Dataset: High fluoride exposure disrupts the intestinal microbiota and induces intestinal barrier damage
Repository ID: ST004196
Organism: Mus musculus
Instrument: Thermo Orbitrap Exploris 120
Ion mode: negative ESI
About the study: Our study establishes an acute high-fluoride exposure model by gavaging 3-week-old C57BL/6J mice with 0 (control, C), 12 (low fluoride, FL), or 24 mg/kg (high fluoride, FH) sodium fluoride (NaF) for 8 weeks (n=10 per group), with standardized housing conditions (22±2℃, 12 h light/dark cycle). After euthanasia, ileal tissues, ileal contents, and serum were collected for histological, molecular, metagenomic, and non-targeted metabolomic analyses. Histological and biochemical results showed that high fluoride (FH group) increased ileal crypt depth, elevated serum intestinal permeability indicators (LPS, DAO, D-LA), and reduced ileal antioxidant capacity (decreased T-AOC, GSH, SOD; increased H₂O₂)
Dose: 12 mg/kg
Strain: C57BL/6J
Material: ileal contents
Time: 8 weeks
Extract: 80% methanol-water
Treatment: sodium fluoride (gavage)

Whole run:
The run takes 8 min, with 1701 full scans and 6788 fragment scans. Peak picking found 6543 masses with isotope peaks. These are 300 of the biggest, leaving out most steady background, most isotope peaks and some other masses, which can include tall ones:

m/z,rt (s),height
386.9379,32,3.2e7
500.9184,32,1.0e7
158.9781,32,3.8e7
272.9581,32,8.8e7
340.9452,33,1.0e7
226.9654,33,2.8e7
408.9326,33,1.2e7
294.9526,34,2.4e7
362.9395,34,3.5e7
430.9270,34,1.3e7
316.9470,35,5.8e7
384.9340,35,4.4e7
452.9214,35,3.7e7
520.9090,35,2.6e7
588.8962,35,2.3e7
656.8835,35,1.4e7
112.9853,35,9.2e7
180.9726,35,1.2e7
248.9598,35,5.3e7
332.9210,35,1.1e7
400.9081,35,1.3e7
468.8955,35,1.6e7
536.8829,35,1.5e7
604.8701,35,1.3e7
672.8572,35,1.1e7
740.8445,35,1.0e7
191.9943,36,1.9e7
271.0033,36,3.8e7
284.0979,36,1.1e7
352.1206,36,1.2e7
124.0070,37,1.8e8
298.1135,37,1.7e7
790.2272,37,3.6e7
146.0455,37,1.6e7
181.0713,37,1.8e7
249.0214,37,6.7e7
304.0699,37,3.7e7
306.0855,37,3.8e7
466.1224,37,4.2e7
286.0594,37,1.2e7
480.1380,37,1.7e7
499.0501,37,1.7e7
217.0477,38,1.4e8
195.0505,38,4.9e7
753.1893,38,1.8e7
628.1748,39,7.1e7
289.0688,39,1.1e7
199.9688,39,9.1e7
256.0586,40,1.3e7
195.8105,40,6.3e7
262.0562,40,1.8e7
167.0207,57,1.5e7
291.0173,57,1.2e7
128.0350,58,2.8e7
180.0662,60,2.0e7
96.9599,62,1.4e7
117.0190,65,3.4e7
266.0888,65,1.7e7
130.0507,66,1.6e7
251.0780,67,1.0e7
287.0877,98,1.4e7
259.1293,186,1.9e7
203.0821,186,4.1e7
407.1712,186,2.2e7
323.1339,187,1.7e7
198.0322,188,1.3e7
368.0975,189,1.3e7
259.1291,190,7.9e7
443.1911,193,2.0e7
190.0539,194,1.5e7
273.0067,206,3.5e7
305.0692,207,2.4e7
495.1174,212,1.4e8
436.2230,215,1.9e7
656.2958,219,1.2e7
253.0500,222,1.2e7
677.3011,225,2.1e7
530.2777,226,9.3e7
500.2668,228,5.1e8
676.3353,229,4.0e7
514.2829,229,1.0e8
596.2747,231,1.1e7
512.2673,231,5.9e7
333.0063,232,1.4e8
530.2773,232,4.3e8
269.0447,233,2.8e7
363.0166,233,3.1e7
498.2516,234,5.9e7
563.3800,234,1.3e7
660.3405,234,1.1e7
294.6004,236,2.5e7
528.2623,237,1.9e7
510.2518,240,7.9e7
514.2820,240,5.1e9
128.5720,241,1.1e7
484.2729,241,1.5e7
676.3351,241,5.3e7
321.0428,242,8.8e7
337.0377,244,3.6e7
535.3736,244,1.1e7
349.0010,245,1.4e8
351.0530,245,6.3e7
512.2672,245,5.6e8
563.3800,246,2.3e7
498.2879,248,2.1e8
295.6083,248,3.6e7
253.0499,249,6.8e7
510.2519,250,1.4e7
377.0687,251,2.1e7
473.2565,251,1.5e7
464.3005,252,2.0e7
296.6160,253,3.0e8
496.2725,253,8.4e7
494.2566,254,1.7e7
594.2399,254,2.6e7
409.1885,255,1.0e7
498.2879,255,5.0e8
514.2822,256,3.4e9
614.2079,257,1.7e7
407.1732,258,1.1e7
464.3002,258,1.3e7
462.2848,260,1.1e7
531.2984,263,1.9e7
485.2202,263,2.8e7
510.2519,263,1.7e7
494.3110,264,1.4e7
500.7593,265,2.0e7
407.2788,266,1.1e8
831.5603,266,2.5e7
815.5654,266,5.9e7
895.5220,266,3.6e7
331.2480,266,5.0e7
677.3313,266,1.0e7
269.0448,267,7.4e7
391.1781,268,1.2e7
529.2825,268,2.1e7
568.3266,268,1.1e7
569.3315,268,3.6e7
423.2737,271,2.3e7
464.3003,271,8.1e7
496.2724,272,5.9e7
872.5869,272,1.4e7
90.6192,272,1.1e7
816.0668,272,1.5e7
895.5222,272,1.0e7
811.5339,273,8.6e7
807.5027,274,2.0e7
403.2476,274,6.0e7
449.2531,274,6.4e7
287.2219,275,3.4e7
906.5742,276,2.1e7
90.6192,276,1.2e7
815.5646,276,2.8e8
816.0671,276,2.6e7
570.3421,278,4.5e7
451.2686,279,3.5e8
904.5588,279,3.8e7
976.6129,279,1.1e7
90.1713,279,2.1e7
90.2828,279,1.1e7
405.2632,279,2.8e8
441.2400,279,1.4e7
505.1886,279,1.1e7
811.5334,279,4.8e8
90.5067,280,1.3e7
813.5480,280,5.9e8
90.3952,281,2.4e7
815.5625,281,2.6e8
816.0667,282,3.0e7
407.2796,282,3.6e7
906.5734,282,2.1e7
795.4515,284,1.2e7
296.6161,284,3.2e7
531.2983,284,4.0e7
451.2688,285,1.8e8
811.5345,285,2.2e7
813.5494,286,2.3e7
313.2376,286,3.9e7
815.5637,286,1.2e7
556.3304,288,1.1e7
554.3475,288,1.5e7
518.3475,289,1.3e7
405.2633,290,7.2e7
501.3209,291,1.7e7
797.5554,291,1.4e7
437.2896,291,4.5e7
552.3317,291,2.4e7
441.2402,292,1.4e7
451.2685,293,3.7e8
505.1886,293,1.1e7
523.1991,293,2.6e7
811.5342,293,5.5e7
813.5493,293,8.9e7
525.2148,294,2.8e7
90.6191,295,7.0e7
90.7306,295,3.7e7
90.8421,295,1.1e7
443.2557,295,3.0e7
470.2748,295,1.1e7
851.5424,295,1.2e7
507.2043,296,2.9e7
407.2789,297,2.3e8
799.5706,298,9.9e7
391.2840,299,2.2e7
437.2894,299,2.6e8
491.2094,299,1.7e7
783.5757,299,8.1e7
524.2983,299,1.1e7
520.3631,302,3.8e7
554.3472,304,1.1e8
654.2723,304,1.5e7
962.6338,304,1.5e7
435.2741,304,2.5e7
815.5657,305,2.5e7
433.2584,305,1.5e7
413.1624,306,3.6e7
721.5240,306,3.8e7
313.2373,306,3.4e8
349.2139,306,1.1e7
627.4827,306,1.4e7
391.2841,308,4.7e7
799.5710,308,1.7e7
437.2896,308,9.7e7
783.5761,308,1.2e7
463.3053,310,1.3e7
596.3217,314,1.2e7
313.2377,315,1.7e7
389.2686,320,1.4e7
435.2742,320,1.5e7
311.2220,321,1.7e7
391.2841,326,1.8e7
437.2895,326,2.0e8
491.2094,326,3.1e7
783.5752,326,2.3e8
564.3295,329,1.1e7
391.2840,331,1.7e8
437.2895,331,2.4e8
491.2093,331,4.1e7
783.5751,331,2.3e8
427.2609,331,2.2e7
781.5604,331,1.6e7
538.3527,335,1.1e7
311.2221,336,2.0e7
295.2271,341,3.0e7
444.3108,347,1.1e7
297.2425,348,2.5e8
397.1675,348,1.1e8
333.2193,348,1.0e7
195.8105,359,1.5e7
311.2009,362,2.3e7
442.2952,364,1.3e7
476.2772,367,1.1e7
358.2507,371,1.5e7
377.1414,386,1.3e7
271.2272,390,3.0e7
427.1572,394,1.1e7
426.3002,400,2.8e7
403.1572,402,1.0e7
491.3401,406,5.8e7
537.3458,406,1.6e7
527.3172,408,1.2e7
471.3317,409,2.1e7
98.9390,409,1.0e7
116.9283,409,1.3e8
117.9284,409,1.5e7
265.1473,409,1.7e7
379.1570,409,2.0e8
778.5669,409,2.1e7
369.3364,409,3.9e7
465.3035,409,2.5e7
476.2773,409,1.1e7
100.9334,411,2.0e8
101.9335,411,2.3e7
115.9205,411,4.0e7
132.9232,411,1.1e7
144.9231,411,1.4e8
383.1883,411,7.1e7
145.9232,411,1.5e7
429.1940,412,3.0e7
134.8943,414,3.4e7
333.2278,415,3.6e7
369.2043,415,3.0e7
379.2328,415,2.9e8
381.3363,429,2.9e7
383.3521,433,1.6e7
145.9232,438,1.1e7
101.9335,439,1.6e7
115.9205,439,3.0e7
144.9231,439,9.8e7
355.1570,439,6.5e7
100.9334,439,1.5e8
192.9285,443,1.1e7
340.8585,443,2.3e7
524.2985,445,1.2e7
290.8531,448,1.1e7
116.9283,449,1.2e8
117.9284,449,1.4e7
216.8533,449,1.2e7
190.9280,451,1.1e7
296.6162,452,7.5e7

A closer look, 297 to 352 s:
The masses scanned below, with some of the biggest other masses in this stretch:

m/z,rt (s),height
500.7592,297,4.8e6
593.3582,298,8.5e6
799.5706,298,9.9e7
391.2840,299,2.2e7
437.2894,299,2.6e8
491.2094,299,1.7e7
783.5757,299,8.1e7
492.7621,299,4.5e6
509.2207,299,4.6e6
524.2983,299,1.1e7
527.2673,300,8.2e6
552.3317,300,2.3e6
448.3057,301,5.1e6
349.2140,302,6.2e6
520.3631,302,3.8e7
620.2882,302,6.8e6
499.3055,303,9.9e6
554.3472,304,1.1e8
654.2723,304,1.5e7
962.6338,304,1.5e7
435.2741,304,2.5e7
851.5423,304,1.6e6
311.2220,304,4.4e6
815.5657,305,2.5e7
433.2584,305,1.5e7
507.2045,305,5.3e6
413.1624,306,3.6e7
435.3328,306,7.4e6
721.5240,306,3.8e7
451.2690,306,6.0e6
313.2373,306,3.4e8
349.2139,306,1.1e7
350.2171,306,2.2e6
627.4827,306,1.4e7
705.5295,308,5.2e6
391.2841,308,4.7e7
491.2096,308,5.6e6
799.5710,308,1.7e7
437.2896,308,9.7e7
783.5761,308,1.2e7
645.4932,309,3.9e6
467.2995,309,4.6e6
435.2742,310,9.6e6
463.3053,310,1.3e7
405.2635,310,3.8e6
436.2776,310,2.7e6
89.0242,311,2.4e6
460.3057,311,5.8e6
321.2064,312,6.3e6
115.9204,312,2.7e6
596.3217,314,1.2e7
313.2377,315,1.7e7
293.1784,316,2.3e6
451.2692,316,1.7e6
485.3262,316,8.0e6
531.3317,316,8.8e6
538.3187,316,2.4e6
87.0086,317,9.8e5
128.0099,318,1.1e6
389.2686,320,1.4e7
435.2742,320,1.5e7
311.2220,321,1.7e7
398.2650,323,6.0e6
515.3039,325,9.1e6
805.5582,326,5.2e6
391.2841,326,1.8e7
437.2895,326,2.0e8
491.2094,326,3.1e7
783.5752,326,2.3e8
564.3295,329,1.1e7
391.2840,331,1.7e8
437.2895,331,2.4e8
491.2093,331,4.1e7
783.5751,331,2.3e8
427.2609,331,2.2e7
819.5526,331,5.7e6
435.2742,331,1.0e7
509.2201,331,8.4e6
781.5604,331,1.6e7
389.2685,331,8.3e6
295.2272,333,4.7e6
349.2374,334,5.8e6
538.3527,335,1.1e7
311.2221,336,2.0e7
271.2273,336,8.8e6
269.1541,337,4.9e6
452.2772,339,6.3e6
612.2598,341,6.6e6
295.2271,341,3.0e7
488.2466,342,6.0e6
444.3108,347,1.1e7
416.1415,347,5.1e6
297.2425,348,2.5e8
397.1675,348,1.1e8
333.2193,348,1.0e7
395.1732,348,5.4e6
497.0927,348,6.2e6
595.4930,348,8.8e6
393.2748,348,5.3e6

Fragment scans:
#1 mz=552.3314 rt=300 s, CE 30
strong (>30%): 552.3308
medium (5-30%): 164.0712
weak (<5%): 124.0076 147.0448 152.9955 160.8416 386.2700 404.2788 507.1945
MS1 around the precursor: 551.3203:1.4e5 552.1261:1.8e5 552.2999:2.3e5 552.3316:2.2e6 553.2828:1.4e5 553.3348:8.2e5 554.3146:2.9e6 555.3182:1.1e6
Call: Likely formula C33H47NO6 ([M-H]-, ion C33H46NO6-). Confidence 0.98. Class: Steroids and steroid derivatives.
Ranked candidates for C33H47NO6 [M-H]-:
CC(CCC(=O)NC(Cc1ccccc1)C(=O)O)C1CCC2C3C(=O)C(O)C4CC(O)CCC4(C)C3CCC12C (in silico) (12%)
CC(CCC(=O)NC(Cc1ccccc1)C(=O)O)C1CCC2C3C(O)CC4CC(O)CCC4(C)C3CC(=O)C12C (in silico) (9%)
other (79%)
Peak assignments:
m/z 147.0448 C9H7O2-
m/z 164.0712 C9H10NO2-
m/z 386.2700 C24H36NO3-
m/z 404.2788 C24H38NO4-
m/z 552.3308 precursor

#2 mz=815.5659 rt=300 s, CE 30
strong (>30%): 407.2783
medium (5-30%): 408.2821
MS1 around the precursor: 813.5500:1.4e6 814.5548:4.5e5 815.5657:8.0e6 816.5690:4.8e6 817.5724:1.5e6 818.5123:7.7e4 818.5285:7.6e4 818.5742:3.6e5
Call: The ion is C48H79O10-. Confidence 0.98. Class: Steroids and steroid derivatives.
Peak assignments:
m/z 407.2783 C24H39O5-

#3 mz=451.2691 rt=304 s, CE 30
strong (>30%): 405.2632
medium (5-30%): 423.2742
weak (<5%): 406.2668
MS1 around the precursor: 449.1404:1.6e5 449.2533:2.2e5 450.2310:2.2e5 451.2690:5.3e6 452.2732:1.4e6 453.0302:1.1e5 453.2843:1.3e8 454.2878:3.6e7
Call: The ion is C25H39O7-. Confidence 1.00. Class: Steroids and steroid derivatives.
Peak assignments:
m/z 405.2632 C24H37O5- (loss of CH2O2)
m/z 423.2742 C24H39O6- (loss of CO)

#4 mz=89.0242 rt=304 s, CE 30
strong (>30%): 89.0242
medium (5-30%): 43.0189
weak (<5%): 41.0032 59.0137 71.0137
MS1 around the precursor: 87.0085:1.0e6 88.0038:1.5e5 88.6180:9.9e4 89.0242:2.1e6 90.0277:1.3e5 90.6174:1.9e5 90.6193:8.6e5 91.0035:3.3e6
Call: The ion is C3H5O3-. Confidence 1.00.
Peak assignments:
m/z 41.0032 C2HO- (loss of CH4O2)
m/z 43.0189 C2H3O- (loss of CH2O2)
m/z 59.0137 C2H3O2- (loss of CH2O)
m/z 71.0137 C3H3O2- (loss of H2O)
m/z 89.0242 precursor

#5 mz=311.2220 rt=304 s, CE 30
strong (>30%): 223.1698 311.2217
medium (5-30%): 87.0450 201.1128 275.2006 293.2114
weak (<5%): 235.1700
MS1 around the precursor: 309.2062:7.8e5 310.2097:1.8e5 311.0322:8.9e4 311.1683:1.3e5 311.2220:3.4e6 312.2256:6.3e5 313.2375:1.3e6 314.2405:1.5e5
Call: The ion is C18H31O4-. Confidence 1.00. Class: Fatty Acyls. May be an in-source fragment.
Peak assignments:
m/z 87.0450 C4H7O2-
m/z 201.1128 C10H17O4-
m/z 223.1698 C14H23O2- (loss of C4H8O2)
m/z 235.1700 C15H23O2- (loss of C3H8O2)
m/z 275.2006 C18H27O2- (loss of 2 H2O)
m/z 293.2114 C18H29O3- (loss of H2O)
m/z 311.2217 precursor

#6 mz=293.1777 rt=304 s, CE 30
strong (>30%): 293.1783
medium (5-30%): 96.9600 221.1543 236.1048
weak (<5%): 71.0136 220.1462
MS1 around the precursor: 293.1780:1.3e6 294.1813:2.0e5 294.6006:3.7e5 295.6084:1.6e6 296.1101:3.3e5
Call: Myristyl sulfate, C14H30O4S, [M-H]-, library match (level 2). SMILES C(CCC)CCCCCCCCCCOS(=O)(=O)O The spectrum does not place double bonds or branches. (Organic acids and derivatives > Organic sulfuric acids and derivatives).
Peak assignments:
m/z 71.0136 C3H3O2-
m/z 96.9600 HO4S-
m/z 221.1543 C14H21O2-
m/z 293.1783 precursor

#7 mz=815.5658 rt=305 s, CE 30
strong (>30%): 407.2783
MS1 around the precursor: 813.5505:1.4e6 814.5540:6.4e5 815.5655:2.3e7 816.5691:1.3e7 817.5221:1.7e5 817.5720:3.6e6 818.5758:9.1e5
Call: The ion is C48H79O10-. Confidence 0.98. Class: Steroids and steroid derivatives.
Peak assignments:
m/z 407.2783 C24H39O5-

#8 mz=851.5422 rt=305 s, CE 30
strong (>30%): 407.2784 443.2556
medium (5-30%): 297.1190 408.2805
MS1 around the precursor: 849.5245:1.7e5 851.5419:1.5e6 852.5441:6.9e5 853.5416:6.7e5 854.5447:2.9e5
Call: The ion is C48H80ClO10-. This ion alone may not settle the call. Confidence 0.96.
Peak assignments:
m/z 297.1190 C11H21O9-
m/z 407.2784 C24H39O5-
m/z 443.2556 C24H40ClO5-

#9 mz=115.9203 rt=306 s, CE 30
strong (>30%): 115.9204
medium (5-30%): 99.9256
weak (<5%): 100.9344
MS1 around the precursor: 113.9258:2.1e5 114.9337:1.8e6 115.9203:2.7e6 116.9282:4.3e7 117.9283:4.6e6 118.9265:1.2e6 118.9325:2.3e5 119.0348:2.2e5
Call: Reads as inorganic or metal-containing ion. Confidence 0.80.

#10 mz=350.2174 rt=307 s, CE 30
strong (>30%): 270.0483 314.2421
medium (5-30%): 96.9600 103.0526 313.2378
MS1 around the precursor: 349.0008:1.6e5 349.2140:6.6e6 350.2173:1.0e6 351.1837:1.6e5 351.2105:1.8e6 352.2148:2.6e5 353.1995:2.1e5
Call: The ion is C18H34ClO4-. What was isolated is the M+1 isotope of that ion.

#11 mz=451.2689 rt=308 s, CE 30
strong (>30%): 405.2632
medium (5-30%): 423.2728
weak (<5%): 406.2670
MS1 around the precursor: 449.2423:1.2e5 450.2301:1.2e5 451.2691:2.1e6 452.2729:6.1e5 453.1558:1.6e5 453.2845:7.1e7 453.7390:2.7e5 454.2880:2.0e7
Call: The ion is C25H39O7-. Confidence 1.00. Class: Steroids and steroid derivatives.
Peak assignments:
m/z 405.2632 C24H37O5- (loss of CH2O2)

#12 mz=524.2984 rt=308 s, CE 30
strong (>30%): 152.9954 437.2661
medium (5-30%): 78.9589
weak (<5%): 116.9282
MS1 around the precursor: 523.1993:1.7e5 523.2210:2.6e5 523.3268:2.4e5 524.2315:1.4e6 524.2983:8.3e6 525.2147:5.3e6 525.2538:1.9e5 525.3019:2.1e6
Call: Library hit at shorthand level: LPS 18:0 | C24H48NO9P | [M-H]-. Branching and the place of the chain on the backbone are not determined. (lysophosphatidylserine).
Peak assignments:
m/z 78.9589 O3P-
m/z 152.9954 C3H6O5P-
m/z 437.2661 C21H42O7P- (loss of C3H5NO2)

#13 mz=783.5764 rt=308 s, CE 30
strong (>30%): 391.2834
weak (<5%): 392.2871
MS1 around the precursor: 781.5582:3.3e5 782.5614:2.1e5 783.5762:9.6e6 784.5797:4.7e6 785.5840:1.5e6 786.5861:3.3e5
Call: The ion is C48H79O8-. Confidence 0.98. Class: Steroids and steroid derivatives.
Peak assignments:
m/z 391.2834 C24H39O4-

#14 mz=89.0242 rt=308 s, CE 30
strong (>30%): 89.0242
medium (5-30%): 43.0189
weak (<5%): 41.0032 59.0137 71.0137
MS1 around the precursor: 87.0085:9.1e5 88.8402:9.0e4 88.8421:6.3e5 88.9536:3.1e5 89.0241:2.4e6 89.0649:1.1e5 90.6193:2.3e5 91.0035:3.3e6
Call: The ion is C3H5O3-. Confidence 1.00.
Peak assignments:
m/z 41.0032 C2HO- (loss of CH4O2)
m/z 43.0189 C2H3O- (loss of CH2O2)
m/z 59.0137 C2H3O2- (loss of CH2O)
m/z 71.0137 C3H3O2- (loss of H2O)
m/z 89.0242 precursor

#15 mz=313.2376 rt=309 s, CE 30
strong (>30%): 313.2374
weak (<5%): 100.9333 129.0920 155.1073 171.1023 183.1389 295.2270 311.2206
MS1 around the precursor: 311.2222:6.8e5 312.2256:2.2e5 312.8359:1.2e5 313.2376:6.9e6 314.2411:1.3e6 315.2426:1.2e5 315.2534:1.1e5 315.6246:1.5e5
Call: The ion is C18H33O4-. Confidence 1.00. Class: Fatty Acyls.
Peak assignments:
m/z 129.0920 C7H13O2-
m/z 155.1073 C9H15O2-
m/z 171.1023 C9H15O3-
m/z 183.1389 C11H19O2-
m/z 295.2270 C18H31O3- (loss of H2O)
m/z 313.2374 precursor

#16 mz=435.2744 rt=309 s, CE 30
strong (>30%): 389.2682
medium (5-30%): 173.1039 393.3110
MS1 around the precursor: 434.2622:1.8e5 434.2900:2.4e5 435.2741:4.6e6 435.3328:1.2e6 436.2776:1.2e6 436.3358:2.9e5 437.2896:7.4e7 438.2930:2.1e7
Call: The ion is C25H39O6-. Confidence 0.99. Class: Steroids and steroid derivatives.
Peak assignments:
m/z 389.2682 C24H37O4- (loss of CH2O2)

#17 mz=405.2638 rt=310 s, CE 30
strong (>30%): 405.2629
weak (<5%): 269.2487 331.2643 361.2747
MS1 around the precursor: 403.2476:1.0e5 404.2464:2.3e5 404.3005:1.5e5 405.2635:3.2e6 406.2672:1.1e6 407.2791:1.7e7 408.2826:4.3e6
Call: The ion is C24H37O5-. May be an in-source fragment. Confidence 1.00.
Peak assignments:
m/z 269.2487 C17H33O2-
m/z 331.2643 C22H35O2- (loss of C2H2O3)
m/z 361.2747 C23H37O3- (loss of CO2)
m/z 405.2629 precursor

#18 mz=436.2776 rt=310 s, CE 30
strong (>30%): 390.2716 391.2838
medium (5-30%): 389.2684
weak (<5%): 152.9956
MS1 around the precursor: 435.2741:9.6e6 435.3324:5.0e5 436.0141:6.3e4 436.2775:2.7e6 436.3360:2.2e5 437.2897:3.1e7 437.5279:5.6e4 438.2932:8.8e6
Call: The ion is C25H39O6-. Confidence 0.96. Class: Steroids and steroid derivatives. What was isolated is the M+1 isotope of that ion.

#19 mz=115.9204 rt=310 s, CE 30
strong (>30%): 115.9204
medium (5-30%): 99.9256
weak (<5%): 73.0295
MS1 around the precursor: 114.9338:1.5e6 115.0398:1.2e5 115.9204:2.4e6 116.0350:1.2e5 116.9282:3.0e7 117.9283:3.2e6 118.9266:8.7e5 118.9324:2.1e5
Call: Reads as inorganic or metal-containing ion. This scan alone may not settle the call. Confidence 0.78.

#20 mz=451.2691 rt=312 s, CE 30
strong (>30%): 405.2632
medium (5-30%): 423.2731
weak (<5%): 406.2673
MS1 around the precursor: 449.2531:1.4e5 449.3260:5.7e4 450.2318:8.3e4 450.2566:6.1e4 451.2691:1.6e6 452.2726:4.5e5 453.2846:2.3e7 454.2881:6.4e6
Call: The ion is C25H39O7-. Confidence 1.00. Class: Steroids and steroid derivatives.
Peak assignments:
m/z 405.2632 C24H37O5- (loss of CH2O2)
m/z 423.2731 C24H39O6- (loss of CO)

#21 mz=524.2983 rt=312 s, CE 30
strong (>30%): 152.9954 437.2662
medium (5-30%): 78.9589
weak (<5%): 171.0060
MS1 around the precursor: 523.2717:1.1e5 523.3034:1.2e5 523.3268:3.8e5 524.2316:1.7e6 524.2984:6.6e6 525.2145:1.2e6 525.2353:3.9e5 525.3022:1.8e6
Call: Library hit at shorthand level: LPS 18:0 | C24H48NO9P | [M-H]-. Class: lysophosphatidylserine.
Peak assignments:
m/z 78.9589 O3P-
m/z 152.9954 C3H6O5P-
m/z 171.0060 C3H8O6P-
m/z 437.2662 C21H42O7P- (loss of C3H5NO2)

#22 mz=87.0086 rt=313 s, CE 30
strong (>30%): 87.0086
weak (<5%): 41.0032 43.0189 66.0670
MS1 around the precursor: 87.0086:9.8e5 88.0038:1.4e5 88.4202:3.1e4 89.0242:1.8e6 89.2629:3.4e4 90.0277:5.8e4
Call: The ion is C3H3O3-. Confidence 1.00.
Peak assignments:
m/z 41.0032 C2HO- (loss of CH2O2)
m/z 43.0189 C2H3O- (loss of CO2)
m/z 87.0086 precursor

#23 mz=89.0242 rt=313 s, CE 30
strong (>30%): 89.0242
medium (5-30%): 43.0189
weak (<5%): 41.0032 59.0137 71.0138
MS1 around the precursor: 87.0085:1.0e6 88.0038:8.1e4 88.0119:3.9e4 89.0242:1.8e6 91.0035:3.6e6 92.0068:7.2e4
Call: The ion is C3H5O3-. Confidence 1.00.
Peak assignments:
m/z 41.0032 C2HO- (loss of CH4O2)
m/z 43.0189 C2H3O- (loss of CH2O2)
m/z 59.0137 C2H3O2- (loss of CH2O)
m/z 71.0138 C3H3O2- (loss of H2O)
m/z 89.0242 precursor

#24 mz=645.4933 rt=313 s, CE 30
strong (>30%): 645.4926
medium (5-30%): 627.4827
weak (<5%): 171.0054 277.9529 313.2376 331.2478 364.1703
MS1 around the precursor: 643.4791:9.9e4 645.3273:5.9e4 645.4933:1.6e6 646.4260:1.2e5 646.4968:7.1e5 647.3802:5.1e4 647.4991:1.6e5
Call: Likely formula C36H70O9 ([M-H]-, ion C36H69O9-). Confidence 0.78.
Ranked candidates for C36H70O9 [M-H]-:
O=C(O)CCCCCCCC(O)C(O)CCCCCCCCOC(=O)CCCCCCCC(O)C(O)CCCCCCCCO (24%)
O=C(O)CCCCCCCC(OC(CCCCCCCC(=O)O)C(O)CCCCCCCCO)C(O)CCCCCCCCO (in silico) (3%)
other (73%)
Peak assignments:
m/z 313.2376 C18H33O4-
m/z 331.2478 C18H35O5-
m/z 627.4827 C36H67O8- (loss of H2O)
m/z 645.4926 precursor

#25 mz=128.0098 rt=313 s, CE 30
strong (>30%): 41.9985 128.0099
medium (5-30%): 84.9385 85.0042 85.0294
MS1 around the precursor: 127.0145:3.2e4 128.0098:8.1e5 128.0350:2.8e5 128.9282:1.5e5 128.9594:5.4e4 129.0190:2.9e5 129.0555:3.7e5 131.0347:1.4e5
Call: The ion is C3H2N3O3-. Confidence 1.00.
Peak assignments:
m/z 41.9985 CNO- (loss of C2H2N2O2)
m/z 85.0042 C2HN2O2- (loss of HNCO)
m/z 128.0099 precursor

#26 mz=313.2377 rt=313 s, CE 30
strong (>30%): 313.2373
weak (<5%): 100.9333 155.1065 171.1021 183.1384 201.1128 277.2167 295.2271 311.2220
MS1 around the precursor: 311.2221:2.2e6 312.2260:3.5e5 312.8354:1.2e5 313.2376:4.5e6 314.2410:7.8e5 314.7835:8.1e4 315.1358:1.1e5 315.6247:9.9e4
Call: The ion is C18H33O4-. Confidence 1.00. Class: Fatty Acyls.
Peak assignments:
m/z 155.1065 C9H15O2-
m/z 171.1021 C9H15O3-
m/z 183.1384 C11H19O2-
m/z 201.1128 C10H17O4-
m/z 277.2167 C18H29O2- (loss of 2 H2O)
m/z 295.2271 C18H31O3- (loss of H2O)
m/z 313.2373 precursor

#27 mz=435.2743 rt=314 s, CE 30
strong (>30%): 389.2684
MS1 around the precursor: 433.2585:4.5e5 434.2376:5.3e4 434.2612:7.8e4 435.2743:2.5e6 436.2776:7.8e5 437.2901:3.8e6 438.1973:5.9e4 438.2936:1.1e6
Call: The ion is C25H39O6-. Confidence 1.00. Class: Steroids and steroid derivatives.
Peak assignments:
m/z 389.2684 C24H37O4- (loss of CH2O2)

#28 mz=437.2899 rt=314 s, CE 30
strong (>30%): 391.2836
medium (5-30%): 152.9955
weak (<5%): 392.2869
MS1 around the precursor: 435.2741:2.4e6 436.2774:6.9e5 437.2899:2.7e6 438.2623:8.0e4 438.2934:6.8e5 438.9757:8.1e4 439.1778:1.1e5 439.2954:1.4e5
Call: The ion is C25H41O6-. Confidence 1.00. Class: Steroids and steroid derivatives.
Peak assignments:
m/z 391.2836 C24H39O4- (loss of CH2O2)

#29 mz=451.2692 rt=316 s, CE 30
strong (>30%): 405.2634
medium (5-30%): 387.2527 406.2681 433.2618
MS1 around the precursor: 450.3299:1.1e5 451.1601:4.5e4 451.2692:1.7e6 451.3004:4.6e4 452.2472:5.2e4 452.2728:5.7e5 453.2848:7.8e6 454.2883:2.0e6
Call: The ion is C25H39O7-. Confidence 1.00. Class: Steroids and steroid derivatives.
Peak assignments:
m/z 387.2527 C24H35O4- (loss of CH2O2 + H2O)
m/z 405.2634 C24H37O5- (loss of CH2O2)

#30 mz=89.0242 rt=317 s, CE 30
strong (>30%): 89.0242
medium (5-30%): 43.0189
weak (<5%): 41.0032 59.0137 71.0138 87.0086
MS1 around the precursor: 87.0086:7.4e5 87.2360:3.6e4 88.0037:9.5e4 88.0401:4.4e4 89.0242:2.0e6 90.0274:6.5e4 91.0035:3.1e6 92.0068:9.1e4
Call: The ion is C3H5O3-. Confidence 1.00.
Peak assignments:
m/z 41.0032 C2HO- (loss of CH4O2)
m/z 43.0189 C2H3O- (loss of CH2O2)
m/z 59.0137 C2H3O2- (loss of CH2O)
m/z 71.0138 C3H3O2- (loss of H2O)
m/z 89.0242 precursor

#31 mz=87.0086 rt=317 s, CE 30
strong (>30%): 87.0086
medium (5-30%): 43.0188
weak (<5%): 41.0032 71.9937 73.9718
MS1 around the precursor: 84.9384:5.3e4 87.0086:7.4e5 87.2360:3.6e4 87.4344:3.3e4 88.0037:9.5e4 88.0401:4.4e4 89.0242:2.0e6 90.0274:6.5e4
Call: The ion is C3H3O3-. Confidence 1.00.
Peak assignments:
m/z 41.0032 C2HO- (loss of CH2O2)
m/z 43.0188 C2H3O- (loss of CO2)
m/z 87.0086 precursor

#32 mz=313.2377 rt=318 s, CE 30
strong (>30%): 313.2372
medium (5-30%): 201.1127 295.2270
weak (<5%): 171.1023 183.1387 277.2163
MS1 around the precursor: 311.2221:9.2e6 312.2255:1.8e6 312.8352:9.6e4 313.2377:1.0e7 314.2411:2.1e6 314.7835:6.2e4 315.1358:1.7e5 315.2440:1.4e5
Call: The ion is C18H33O4-. Confidence 1.00. Class: Fatty Acyls.
Peak assignments:
m/z 171.1023 C9H15O3-
m/z 183.1387 C11H19O2-
m/z 201.1127 C10H17O4-
m/z 277.2163 C18H29O2- (loss of 2 H2O)
m/z 295.2270 C18H31O3- (loss of H2O)
m/z 313.2372 precursor

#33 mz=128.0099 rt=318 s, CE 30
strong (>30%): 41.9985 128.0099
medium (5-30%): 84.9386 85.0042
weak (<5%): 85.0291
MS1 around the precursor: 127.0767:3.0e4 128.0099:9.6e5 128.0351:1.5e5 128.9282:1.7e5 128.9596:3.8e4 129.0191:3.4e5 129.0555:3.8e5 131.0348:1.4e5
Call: The ion is C3H2N3O3-. Confidence 1.00.
Peak assignments:
m/z 41.9985 CNO- (loss of C2H2N2O2)
m/z 85.0042 C2HN2O2- (loss of HNCO)
m/z 128.0099 precursor

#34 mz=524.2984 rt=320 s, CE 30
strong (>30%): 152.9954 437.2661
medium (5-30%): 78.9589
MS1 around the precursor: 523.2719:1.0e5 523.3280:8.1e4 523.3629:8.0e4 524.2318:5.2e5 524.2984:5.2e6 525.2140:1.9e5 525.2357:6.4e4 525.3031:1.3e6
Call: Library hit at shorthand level: LPS 18:0 | C24H48NO9P | [M-H]-. The spectrum gives chain length, not branching or attachment site. Belongs to lysophosphatidylserine.
Peak assignments:
m/z 78.9589 O3P-
m/z 152.9954 C3H6O5P-
m/z 437.2661 C21H42O7P- (loss of C3H5NO2)

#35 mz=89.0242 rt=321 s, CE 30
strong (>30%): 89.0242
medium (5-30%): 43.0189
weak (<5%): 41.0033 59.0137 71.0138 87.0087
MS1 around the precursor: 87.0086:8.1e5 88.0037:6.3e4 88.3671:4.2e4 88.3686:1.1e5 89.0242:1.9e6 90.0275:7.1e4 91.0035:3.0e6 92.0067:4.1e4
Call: The ion is C3H5O3-. May be an in-source fragment. Confidence 1.00.
Peak assignments:
m/z 41.0033 C2HO- (loss of CH4O2)
m/z 43.0189 C2H3O- (loss of CH2O2)
m/z 59.0137 C2H3O2- (loss of CH2O)
m/z 71.0138 C3H3O2- (loss of H2O)
m/z 89.0242 precursor

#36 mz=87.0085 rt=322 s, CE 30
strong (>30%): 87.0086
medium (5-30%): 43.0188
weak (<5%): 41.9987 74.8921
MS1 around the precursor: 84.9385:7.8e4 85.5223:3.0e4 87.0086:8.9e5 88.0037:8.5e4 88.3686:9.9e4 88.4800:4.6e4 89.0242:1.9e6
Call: The ion is C3H3O3-. Confidence 1.00.
Peak assignments:
m/z 43.0188 C2H3O- (loss of CO2)
m/z 87.0086 precursor

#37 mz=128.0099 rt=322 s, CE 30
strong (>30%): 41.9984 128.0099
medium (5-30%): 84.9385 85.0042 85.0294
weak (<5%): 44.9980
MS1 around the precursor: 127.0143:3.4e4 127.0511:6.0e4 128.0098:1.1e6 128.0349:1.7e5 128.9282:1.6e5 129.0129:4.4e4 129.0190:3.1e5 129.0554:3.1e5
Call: The ion is C3H2N3O3-. Confidence 1.00.
Peak assignments:
m/z 41.9984 CNO- (loss of C2H2N2O2)
m/z 44.9980 CHO2- (loss of C2HN3O)
m/z 85.0042 C2HN2O2- (loss of HNCO)
m/z 128.0099 precursor

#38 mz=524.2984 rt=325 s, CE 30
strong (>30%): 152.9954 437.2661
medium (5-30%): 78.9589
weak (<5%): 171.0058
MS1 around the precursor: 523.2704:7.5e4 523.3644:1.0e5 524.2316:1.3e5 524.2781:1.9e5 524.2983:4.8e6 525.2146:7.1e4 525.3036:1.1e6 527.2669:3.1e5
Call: C24H48NO9P, seen as [M-H]-: LPS 18:0. Belongs to lysophosphatidylserine.
Peak assignments:
m/z 78.9589 O3P-
m/z 152.9954 C3H6O5P-
m/z 171.0058 C3H8O6P-
m/z 437.2661 C21H42O7P- (loss of C3H5NO2)

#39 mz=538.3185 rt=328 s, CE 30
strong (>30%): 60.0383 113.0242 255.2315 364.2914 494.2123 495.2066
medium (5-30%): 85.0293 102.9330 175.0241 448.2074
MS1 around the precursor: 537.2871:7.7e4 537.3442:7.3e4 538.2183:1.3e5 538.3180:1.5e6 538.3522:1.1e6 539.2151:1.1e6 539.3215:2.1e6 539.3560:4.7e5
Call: No confident formula. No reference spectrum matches.

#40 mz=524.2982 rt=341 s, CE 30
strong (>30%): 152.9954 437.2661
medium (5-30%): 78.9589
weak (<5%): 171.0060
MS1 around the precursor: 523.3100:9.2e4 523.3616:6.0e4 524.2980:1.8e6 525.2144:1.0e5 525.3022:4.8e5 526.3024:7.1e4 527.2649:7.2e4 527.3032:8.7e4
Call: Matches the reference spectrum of LPS 18:0: C24H48NO9P, ion [M-H]-. Branching and the place of the chain on the backbone are not determined. Belongs to lysophosphatidylserine.
Peak assignments:
m/z 78.9589 O3P-
m/z 152.9954 C3H6O5P-
m/z 171.0060 C3H8O6P-
m/z 437.2661 C21H42O7P- (loss of C3H5NO2)

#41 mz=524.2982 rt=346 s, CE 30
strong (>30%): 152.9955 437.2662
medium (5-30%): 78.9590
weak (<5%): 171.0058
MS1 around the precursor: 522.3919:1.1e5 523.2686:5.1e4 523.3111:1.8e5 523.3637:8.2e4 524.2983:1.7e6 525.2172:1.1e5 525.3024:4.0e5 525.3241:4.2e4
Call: Lipid LPS 18:0 (C24H48NO9P, [M-H]-), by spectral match. Branching and the place of the chain on the backbone are not determined. Belongs to lysophosphatidylserine.
Peak assignments:
m/z 78.9590 O3P-
m/z 152.9955 C3H6O5P-
m/z 171.0058 C3H8O6P-
m/z 437.2662 C21H42O7P- (loss of C3H5NO2)

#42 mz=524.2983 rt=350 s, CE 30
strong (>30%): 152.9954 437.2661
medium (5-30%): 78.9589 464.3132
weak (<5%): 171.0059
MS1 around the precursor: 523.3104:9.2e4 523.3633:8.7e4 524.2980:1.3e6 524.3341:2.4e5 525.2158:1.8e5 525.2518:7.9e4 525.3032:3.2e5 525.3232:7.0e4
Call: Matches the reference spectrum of LPS 18:0: C24H48NO9P, ion [M-H]-. Belongs to lysophosphatidylserine.
Peak assignments:
m/z 78.9589 O3P-
m/z 152.9954 C3H6O5P-
m/z 171.0059 C3H8O6P-
m/z 437.2661 C21H42O7P- (loss of C3H5NO2)

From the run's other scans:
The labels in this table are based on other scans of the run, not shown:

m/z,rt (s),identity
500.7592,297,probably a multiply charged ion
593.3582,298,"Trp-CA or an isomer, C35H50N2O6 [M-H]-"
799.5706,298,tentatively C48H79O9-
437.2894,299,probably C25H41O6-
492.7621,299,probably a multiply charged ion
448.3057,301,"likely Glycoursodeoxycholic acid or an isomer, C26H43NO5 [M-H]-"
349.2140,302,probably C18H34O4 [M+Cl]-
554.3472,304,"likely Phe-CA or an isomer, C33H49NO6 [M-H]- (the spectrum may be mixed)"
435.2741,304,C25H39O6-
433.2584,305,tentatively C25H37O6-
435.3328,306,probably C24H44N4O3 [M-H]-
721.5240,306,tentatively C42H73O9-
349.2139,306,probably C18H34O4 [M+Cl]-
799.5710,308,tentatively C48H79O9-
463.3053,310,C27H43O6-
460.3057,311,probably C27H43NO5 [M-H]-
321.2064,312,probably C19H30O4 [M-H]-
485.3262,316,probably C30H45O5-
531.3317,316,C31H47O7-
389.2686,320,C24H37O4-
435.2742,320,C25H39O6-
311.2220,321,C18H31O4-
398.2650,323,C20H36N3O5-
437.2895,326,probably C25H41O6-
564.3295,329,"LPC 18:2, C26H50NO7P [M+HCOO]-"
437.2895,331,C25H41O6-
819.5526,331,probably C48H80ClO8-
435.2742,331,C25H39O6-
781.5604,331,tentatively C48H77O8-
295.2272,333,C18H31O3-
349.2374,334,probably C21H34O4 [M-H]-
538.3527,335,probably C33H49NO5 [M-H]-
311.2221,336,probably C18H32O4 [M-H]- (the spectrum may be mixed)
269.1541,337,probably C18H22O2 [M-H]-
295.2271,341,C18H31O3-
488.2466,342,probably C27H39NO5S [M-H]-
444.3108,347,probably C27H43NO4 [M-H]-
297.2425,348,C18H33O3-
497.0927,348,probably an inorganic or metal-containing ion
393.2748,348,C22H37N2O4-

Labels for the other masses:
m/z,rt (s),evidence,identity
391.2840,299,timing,probably [M-H]- of the molecule that gives 437.2894 (C24H40O4)
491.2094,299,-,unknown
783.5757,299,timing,probably [2M-H]- of the molecule that gives 437.2894 (C24H40O4)
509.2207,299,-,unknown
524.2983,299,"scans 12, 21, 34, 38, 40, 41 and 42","putatively LPS 18:0, C24H48NO9P [M-H]-"
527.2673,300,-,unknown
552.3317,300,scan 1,probably C33H47NO6 [M-H]-
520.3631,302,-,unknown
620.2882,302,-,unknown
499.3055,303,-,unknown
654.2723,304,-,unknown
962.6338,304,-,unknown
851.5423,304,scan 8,probably C48H80ClO10-
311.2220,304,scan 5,C18H31O4-
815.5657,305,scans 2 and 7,C48H79O10-
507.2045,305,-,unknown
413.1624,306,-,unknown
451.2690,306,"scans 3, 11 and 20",C25H39O7-
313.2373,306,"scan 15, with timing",probably [M-H]- of the molecule that gives 349.2139 (C18H34O4)
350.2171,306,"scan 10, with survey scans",probably an isotope peak of 349.2139
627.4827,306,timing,probably [2M-H]- of the molecule that gives 349.2139 (C18H34O4)
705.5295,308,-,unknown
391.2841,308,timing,probably [M-H]- of the molecule that gives 437.2896 (C24H40O4)
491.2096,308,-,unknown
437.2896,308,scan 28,"C25H41O6-, which with 391.2841 and 783.5761 fits [M+HCOO]- of C24H40O4"
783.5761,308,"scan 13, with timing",probably [2M-H]- of the molecule that gives 437.2896 (C24H40O4)
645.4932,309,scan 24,probably C36H70O9 [M-H]-
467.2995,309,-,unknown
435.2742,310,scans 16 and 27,C25H39O6-
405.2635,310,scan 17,C24H37O5-
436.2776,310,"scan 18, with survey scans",probably an isotope peak of 435.2742
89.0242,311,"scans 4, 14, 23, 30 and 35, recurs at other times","C3H5O3- (perhaps background, or a peak's tail)"
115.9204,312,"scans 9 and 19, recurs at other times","probably an inorganic or metal-containing ion (perhaps background, or a peak's tail)"
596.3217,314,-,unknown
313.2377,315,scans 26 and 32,C18H33O4-
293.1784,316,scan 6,"putatively Myristyl sulfate or an isomer, C14H30O4S [M-H]-, usually a lab contaminant"
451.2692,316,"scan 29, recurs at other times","C25H39O7- (perhaps background, or a peak's tail)"
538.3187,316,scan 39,unknown
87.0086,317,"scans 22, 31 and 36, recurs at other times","C3H3O3- (perhaps background, or a peak's tail)"
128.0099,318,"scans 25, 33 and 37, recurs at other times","C3H2N3O3- (perhaps background, or a peak's tail)"
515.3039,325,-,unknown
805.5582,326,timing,probably [2M+Na-2H]- of the molecule that gives 437.2895 (C24H40O4)
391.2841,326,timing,probably [M-H]- of the molecule that gives 437.2895 (C24H40O4)
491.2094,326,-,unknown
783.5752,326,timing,probably [2M-H]- of the molecule that gives 437.2895 (C24H40O4)
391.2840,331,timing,probably [M-H]- of the molecule that gives 437.2895 (C24H40O4)
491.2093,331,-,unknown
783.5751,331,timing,probably [2M-H]- of the molecule that gives 437.2895 (C24H40O4)
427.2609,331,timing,probably [M+Cl]- of the molecule that gives 437.2895 (C24H40O4)
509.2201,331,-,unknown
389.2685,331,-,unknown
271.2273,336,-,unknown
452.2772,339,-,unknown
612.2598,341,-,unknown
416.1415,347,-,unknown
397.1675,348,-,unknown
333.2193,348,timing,probably [M+Cl]- of the molecule that gives 297.2425 (C18H34O3)
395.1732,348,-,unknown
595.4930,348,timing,probably [2M-H]- of the molecule that gives 297.2425 (C18H34O3)

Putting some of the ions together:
- At 299 s, 3 masses probably come from one molecule, C24H40O4: 437.2894 [M+HCOO]-, 391.2840 [M-H]- and 783.5757 [2M-H]-.
- At 306 s, 3 masses probably come from one molecule, C18H34O4: 349.2139 [M+Cl]-, 313.2373 [M-H]- and 627.4827 [2M-H]-.
- At 308 s, 3 masses probably come from one molecule, C24H40O4: 437.2896 [M+HCOO]-, 391.2841 [M-H]- and 783.5761 [2M-H]-.
- At 326 s, 4 masses probably come from one molecule, C24H40O4: 437.2895 [M+HCOO]-, 391.2841 [M-H]-, 783.5752 [2M-H]- and 805.5582 [2M+Na-2H]-.
- At 331 s, 4 masses probably come from one molecule, C24H40O4: 437.2895 [M+HCOO]-, 391.2840 [M-H]-, 427.2609 [M+Cl]- and 783.5751 [2M-H]-.
- At 348 s, 3 masses probably come from one molecule, C18H34O3: 297.2425 [M-H]-, 333.2193 [M+Cl]- and 595.4930 [2M-H]-.